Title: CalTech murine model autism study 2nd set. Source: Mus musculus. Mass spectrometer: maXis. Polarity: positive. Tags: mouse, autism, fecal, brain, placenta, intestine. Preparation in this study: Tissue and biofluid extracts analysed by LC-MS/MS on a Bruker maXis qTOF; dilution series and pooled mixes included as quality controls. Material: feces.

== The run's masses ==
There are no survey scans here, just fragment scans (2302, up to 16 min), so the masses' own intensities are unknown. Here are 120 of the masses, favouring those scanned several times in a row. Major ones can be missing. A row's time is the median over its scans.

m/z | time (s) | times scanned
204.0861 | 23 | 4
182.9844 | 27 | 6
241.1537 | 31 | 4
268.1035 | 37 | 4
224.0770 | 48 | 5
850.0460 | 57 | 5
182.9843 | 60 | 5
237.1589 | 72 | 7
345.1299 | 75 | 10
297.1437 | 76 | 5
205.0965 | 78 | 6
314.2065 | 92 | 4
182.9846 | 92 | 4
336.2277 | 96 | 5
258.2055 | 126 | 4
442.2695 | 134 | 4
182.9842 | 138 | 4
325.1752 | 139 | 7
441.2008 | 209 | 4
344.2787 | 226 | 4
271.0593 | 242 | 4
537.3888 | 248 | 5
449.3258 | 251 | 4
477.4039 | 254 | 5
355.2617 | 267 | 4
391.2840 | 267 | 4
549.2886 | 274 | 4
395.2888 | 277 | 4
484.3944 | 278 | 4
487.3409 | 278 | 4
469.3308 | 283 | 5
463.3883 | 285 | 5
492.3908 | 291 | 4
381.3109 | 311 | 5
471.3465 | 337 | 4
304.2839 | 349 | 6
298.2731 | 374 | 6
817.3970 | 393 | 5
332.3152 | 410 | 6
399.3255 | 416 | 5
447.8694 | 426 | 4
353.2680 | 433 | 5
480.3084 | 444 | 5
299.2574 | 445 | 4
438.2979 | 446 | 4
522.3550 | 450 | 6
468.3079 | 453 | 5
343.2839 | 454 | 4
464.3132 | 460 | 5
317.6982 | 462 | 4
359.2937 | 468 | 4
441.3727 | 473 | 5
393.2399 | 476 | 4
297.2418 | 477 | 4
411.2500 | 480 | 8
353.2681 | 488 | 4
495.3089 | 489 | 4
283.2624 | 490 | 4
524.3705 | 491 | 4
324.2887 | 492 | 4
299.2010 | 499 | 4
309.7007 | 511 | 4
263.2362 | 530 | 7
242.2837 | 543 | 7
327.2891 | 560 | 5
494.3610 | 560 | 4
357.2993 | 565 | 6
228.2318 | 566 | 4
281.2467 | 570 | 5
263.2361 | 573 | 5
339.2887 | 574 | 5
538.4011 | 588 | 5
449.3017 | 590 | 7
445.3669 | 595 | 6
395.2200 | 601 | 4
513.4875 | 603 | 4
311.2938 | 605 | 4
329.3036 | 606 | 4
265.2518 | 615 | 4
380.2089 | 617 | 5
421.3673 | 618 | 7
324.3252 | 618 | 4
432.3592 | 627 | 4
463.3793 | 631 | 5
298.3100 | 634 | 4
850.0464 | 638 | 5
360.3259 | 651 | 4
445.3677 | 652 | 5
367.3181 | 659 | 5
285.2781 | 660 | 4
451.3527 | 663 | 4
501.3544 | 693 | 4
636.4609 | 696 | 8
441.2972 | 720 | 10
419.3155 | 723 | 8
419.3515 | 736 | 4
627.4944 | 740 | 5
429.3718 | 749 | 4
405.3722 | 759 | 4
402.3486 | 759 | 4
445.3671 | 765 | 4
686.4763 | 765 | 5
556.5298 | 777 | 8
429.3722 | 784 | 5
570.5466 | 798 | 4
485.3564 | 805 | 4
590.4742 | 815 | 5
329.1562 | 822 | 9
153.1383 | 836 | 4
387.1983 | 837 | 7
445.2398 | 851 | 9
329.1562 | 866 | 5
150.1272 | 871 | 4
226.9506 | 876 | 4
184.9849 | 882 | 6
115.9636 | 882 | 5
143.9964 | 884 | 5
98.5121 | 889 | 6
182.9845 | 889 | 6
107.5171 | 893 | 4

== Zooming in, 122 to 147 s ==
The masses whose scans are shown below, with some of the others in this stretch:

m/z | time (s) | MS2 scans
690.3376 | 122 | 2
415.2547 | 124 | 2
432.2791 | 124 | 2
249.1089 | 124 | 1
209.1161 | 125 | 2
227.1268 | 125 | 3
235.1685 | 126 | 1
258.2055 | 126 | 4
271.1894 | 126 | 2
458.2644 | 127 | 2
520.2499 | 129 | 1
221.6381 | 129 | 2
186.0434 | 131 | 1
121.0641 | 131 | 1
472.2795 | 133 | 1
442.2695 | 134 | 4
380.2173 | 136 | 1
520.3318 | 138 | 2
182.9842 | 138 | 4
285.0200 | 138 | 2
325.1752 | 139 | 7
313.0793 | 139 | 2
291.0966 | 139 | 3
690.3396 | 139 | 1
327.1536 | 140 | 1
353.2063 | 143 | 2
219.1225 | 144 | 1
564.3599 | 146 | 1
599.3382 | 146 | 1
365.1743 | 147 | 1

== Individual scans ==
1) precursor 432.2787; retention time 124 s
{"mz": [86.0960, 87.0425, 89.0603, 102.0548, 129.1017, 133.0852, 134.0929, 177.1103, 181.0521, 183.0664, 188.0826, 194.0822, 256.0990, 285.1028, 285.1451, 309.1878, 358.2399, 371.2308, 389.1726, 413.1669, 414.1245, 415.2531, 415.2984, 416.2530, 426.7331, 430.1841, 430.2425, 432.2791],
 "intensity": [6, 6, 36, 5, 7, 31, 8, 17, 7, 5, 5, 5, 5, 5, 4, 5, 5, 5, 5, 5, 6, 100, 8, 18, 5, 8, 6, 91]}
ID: Likely Nonaethylene glycol, OCCOCCOCCOCCOCCOCCOCCOCCOCCO (C18H38O10, [M+NH4]+). Likely class: Organooxygen compounds.
Candidates for C18H38O10 [M+NH4]+, with the chance of each:
- Nonaethylene glycol, OCCOCCOCCOCCOCCOCCOCCOCCOCCO: 82%
- other: 18%
Fragment ions:
- 432.2791 C18H42NO10+ precursor
- 415.2531 C18H39O10+ loss of NH3
- 177.1103 C8H17O4+
- 133.0852 C6H13O3+
- 89.0603 C4H9O2+
- 87.0425 C4H7O2+

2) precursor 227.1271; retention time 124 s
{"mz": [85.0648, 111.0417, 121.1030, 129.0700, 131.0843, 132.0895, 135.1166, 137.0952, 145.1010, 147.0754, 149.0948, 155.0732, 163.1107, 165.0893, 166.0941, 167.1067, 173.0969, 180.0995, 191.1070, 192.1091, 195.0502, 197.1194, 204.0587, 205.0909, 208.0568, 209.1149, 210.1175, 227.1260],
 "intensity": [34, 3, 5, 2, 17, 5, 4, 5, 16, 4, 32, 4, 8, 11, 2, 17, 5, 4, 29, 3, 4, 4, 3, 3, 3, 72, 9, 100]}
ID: [M+H]+ of C12H18O4; probably 12-hydroxyjasmonic acid, O=C(O)CC1CCC(=O)C1CC=CCCO or a near isomer.
Candidates for C12H18O4 [M+H]+, with the chance of each:
- 12-hydroxyjasmonic acid, O=C(O)CC1CCC(=O)C1CC=CCCO: 46%
- 4'-hydroxyjasmonic acid, CC(O)C=CCC1C(=O)CCC1CC(=O)O: 3%
- other: 51%
Fragment ions:
- 227.1260 C12H19O4+ precursor
- 209.1149 C12H17O3+ loss of H2O
- 191.1070 C12H15O2+ loss of 2 H2O
- 167.1067 C10H15O2+ loss of C2H4O2
- 165.0893 C10H13O2+ loss of C2H6O2
- 163.1107 C11H15O+ loss of CH2O2 + H2O
- 149.0948 C10H13O+ loss of C2H6O3
- 145.1010 C11H13+
- 137.0952 C9H13O+ loss of C3H6O3
- 135.1166 C10H15+ loss of C2H4O4
- 131.0843 C10H11+
- 85.0648 C5H9O+

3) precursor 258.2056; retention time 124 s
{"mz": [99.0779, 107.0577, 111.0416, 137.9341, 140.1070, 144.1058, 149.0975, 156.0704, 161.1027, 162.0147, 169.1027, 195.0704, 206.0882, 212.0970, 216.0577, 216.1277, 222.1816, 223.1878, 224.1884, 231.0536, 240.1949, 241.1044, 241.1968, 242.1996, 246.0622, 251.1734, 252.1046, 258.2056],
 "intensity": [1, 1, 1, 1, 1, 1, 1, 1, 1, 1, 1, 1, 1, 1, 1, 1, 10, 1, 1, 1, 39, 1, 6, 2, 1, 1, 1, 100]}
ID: Ion C14H28NO3+, likely [M+H]+ of C14H27NO3; structure open. A better scan would help confirm this.
Fragment ions:
- 258.2056 C14H28NO3+ precursor
- 240.1949 C14H26NO2+ loss of H2O

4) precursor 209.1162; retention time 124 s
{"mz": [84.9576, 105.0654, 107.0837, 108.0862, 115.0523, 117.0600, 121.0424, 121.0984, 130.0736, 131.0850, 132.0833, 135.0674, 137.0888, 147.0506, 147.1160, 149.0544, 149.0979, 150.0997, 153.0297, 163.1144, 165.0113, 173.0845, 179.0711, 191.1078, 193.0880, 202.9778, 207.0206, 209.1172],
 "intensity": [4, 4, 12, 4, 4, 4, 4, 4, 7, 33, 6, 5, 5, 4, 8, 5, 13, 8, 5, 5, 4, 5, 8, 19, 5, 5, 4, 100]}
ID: Comes out with scan 2, and the two masses fit one molecule, C12H18O4, as [M+H]+ there and [M+H-H2O]+ here. The ion is then C12H17O3+.

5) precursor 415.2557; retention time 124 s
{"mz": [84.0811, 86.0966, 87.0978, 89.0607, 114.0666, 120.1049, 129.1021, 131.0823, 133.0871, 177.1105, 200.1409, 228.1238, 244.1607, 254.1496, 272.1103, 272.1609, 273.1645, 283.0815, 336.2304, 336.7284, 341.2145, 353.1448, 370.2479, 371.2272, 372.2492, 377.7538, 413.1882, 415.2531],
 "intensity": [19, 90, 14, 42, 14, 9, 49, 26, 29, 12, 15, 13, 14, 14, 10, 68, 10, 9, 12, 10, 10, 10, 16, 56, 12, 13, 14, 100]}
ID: Appears at about the same time as scan 1, and the two masses fit one molecule, C18H38O10, as [M+NH4]+ there and [M+H]+ here. Going by this scan only: Mass differences fit HNCO to 372.2492. Small ions: 86.0966 C5H12N+, 84.0811 C5H10N+. Possible markers: 86.0966 (leucine or isoleucine immonium), 84.0811 (lysine or pipecolate immonium). Formula: undetermined. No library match.

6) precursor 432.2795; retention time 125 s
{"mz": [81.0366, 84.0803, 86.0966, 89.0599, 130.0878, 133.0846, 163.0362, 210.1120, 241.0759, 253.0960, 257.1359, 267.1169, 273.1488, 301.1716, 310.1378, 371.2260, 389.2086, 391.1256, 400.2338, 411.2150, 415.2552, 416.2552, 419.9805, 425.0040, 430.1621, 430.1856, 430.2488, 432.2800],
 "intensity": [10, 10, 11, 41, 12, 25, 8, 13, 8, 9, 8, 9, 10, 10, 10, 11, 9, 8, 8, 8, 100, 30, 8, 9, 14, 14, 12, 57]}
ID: Likely Nonaethylene glycol, OCCOCCOCCOCCOCCOCCOCCOCCOCCO (C18H38O10, [M+NH4]+). A better scan would help confirm this.
Candidates for C18H38O10 [M+NH4]+, with the chance of each:
- Nonaethylene glycol, OCCOCCOCCOCCOCCOCCOCCOCCOCCO: 81%
- other: 19%
Fragment ions:
- 432.2800 C18H42NO10+ precursor
- 415.2552 C18H39O10+ loss of NH3
- 371.2260 C16H35O9+ loss of C2H7NO
- 210.1120 C11H16NO3+
- 133.0846 C6H13O3+
- 89.0599 C4H9O2+

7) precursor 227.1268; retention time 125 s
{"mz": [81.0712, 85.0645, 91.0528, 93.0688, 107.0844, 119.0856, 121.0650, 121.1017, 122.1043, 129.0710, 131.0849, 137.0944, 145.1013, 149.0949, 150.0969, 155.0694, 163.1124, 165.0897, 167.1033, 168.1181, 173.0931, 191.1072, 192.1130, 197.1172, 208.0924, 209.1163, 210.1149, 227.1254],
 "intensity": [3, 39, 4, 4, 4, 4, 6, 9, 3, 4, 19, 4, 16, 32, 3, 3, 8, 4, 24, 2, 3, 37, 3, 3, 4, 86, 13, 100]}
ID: [M+H]+ of C12H18O4; probably 12-hydroxyjasmonic acid, O=C(O)CC1CCC(=O)C1CC=CCCO or a near isomer.
Candidates for C12H18O4 [M+H]+, with the chance of each:
- 12-hydroxyjasmonic acid, O=C(O)CC1CCC(=O)C1CC=CCCO: 46%
- 4'-hydroxyjasmonic acid, CC(O)C=CCC1C(=O)CCC1CC(=O)O: 3%
- other: 51%
Fragment ions:
- 227.1254 C12H19O4+ precursor
- 209.1163 C12H17O3+ loss of H2O
- 191.1072 C12H15O2+ loss of 2 H2O
- 165.0897 C10H13O2+ loss of C2H6O2
- 163.1124 C11H15O+ loss of CH2O2 + H2O
- 149.0949 C10H13O+ loss of C2H6O3
- 145.1013 C11H13+
- 137.0944 C9H13O+ loss of C3H6O3
- 131.0849 C10H11+
- 121.1017 C9H13+
- 121.0650 C8H9O+
- 119.0856 C9H11+
- 107.0844 C8H11+
- 93.0688 C7H9+
- 91.0528 C7H7+
- 85.0645 C5H9O+

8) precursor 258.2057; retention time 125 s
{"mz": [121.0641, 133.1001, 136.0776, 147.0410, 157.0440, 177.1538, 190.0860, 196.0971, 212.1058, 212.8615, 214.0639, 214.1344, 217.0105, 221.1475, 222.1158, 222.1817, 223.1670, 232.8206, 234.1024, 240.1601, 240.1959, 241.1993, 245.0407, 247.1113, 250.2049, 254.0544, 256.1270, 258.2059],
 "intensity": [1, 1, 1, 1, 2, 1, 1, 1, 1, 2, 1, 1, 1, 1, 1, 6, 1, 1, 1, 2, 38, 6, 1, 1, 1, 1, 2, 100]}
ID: Ion C14H28NO3+, likely [M+H]+ of C14H27NO3; structure open. A better scan would help confirm this.
Fragment ions:
- 258.2059 C14H28NO3+ precursor
- 240.1959 C14H26NO2+ loss of H2O

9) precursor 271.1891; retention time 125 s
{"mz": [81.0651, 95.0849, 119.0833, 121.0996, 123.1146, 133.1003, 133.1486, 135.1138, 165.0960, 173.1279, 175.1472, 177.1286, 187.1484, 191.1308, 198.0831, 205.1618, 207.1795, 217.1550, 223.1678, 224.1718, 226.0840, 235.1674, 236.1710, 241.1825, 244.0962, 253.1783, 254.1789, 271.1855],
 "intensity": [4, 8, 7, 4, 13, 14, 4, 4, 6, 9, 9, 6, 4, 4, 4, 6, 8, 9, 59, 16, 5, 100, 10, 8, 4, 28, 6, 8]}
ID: Ion formula C15H27O4+; adduct and structure open. This ion alone may not settle the call.
Fragment ions:
- 253.1783 C15H25O3+ loss of H2O
- 235.1674 C15H23O2+ loss of 2 H2O
- 223.1678 C14H23O2+ loss of CH4O2
- 187.1484 C14H19+
- 175.1472 C13H19+
- 133.1003 C10H13+
- 121.0996 C9H13+
- 95.0849 C7H11+

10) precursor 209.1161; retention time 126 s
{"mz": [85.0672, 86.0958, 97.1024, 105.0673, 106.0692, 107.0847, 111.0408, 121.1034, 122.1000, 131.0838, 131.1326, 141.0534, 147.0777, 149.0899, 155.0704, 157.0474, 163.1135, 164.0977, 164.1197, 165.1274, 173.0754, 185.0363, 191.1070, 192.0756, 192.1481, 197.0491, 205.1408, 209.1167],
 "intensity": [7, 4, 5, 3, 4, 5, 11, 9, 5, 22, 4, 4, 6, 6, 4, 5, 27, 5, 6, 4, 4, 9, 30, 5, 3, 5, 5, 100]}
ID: Comes out with scan 2, and the two masses fit one molecule, C12H18O4, as [M+H]+ there and [M+H-H2O]+ here. Going by this scan only: Mass differences fit C5H8 to 141.0534. Small ions: 165.1274 C11H17O+, 107.0847 C8H11+, 86.0958 C5H12N+. Formula: undetermined. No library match.

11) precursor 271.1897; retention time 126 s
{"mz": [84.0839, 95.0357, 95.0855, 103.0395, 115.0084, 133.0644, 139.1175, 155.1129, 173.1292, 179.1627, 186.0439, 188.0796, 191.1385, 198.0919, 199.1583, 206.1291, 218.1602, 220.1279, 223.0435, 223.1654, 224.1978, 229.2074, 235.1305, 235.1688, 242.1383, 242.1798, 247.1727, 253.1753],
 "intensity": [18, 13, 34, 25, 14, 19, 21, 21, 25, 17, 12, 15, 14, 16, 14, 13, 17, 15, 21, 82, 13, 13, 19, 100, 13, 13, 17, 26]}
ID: Ion formula probably C15H27O4+.

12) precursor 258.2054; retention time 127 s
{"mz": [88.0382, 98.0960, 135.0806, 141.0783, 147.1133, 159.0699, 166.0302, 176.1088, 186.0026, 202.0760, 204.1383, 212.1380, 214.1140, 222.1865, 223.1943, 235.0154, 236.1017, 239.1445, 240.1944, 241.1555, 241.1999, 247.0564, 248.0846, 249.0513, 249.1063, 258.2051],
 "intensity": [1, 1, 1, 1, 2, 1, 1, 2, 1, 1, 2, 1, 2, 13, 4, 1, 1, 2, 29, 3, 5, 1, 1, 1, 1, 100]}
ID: Ion formula probably C14H28NO3+.
Fragment ions:
- 258.2051 C14H28NO3+ precursor
- 240.1944 C14H26NO2+ loss of H2O
- 135.0806 C9H11O+
- 98.0960 C6H12N+
- 88.0382 C3H6NO2+

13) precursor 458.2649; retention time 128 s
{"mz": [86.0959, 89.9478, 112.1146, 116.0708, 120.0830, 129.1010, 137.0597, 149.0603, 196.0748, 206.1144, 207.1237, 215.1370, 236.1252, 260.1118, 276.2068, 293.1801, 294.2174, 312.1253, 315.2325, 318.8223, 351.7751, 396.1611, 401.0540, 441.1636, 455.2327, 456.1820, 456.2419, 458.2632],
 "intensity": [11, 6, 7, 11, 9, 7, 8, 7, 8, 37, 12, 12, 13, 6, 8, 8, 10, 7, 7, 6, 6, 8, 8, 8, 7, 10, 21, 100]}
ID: Ion formula probably C25H36N3O5+. A better scan would help confirm this.

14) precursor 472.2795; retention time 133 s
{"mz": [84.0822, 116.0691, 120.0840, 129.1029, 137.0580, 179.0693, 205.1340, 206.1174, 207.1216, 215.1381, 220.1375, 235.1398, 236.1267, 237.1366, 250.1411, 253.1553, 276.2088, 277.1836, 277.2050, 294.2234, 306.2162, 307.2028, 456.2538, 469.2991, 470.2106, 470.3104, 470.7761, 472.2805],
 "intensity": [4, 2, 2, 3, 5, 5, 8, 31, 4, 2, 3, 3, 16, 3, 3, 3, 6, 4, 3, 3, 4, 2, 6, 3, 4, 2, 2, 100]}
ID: Small ions: 129.1029 C6H13N2O+, 116.0691 C5H10NO2+. Formula: undetermined. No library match.

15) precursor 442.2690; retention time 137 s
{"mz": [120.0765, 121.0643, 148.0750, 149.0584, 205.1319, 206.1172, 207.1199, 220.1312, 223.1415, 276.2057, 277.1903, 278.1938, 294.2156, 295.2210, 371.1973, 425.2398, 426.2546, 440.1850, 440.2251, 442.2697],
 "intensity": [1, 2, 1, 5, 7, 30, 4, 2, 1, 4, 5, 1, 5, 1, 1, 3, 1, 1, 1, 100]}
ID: Ion C25H36N3O4+, likely [M+H]+ of C25H35N3O4; structure open.
Candidates for C25H35N3O4 [M+H]+, with the chance of each:
- NCCCCN(CCCNC(=O)CCc1ccc(O)cc1)C(=O)CCc1ccc(O)cc1 (in silico): 11%
- O=C(CCc1ccc(O)cc1)NCCCCNCCCNC(=O)CCc1ccc(O)cc1 (in silico): 5%
- other: 84%
Fragment ions:
- 442.2697 C25H36N3O4+ precursor
- 425.2398 C25H33N2O4+ loss of NH3
- 294.2156 C16H28N3O2+
- 277.1903 C16H25N2O2+
- 276.2057 C16H26N3O+
- 223.1415 C12H19N2O2+
- 220.1312 C13H18NO2+
- 206.1172 C12H16NO2+
- 205.1319 C12H17N2O+
- 149.0584 C9H9O2+
- 121.0643 C8H9O+

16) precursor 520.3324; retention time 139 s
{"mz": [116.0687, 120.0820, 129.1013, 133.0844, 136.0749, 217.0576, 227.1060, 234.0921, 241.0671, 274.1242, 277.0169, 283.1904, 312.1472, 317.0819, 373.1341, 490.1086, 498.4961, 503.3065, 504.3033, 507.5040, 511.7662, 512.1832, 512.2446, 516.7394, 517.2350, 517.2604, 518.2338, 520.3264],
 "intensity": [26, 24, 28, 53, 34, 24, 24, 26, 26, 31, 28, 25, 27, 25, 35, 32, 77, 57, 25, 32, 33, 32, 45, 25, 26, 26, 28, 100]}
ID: Ion formula probably C22H50NO12+. A better scan would help confirm this.

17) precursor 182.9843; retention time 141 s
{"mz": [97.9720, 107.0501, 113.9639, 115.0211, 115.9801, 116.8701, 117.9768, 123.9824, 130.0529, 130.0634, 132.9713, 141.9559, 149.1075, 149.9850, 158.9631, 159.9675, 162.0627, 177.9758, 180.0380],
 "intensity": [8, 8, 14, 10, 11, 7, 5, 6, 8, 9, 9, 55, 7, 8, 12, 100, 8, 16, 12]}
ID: Likely inorganic or metal-containing ion.

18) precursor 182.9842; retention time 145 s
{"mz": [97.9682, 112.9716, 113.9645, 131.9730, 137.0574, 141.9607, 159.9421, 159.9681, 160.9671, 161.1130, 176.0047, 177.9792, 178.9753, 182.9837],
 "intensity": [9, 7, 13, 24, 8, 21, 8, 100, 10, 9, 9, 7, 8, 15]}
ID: Likely inorganic or metal-containing ion.

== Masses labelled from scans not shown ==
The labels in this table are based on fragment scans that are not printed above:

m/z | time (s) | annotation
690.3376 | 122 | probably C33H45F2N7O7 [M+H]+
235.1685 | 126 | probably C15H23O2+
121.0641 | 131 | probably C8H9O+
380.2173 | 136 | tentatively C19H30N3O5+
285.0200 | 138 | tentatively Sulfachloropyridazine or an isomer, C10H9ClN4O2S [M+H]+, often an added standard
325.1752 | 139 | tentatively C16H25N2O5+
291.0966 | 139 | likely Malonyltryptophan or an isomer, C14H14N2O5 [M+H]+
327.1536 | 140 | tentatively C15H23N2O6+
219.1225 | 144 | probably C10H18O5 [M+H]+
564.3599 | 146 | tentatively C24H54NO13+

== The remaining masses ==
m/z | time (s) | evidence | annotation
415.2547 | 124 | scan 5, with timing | probably [M+H]+ of the molecule that gives 432.2791 (likely Nonaethylene glycol), usually a lab contaminant
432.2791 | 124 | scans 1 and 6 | likely Nonaethylene glycol, C18H38O10 [M+NH4]+, usually a lab contaminant
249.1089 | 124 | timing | probably [M+Na]+ of the molecule that gives 227.1268 (likely 12-hydroxyjasmonic acid or an isomer)
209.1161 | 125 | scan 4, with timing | probably [M+H-H2O]+ of the molecule that gives 227.1268 (likely 12-hydroxyjasmonic acid or an isomer)
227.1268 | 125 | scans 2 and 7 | likely 12-hydroxyjasmonic acid or an isomer, C12H18O4 [M+H]+
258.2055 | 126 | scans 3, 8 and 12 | probably C14H27NO3 [M+H]+
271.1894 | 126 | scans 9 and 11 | probably C15H27O4+
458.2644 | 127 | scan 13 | tentatively C25H36N3O5+
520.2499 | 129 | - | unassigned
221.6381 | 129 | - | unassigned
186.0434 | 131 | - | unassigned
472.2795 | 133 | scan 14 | unassigned
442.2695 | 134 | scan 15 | probably C25H35N3O4 [M+H]+
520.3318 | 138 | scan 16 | tentatively C22H50NO12+
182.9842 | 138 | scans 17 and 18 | probably an inorganic or metal-containing ion
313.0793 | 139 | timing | probably [M+Na]+ of the molecule that gives 291.0966 (likely Malonyltryptophan or an isomer)
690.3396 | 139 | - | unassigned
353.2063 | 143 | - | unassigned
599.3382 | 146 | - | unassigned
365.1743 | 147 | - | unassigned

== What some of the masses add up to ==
- At 124 s, 2 masses probably come from one molecule, likely Nonaethylene glycol (C18H38O10), usually a lab contaminant: 432.2791 [M+NH4]+ and 415.2547 [M+H]+.
- At 125 s, 3 masses probably come from one molecule, likely 12-hydroxyjasmonic acid or an isomer (C12H18O4): 227.1268 [M+H]+, 249.1089 [M+Na]+ and 209.1161 [M+H-H2O]+.
- At 139 s, 2 masses probably come from one molecule, likely Malonyltryptophan or an isomer (C14H14N2O5): 291.0966 [M+H]+ and 313.0793 [M+Na]+.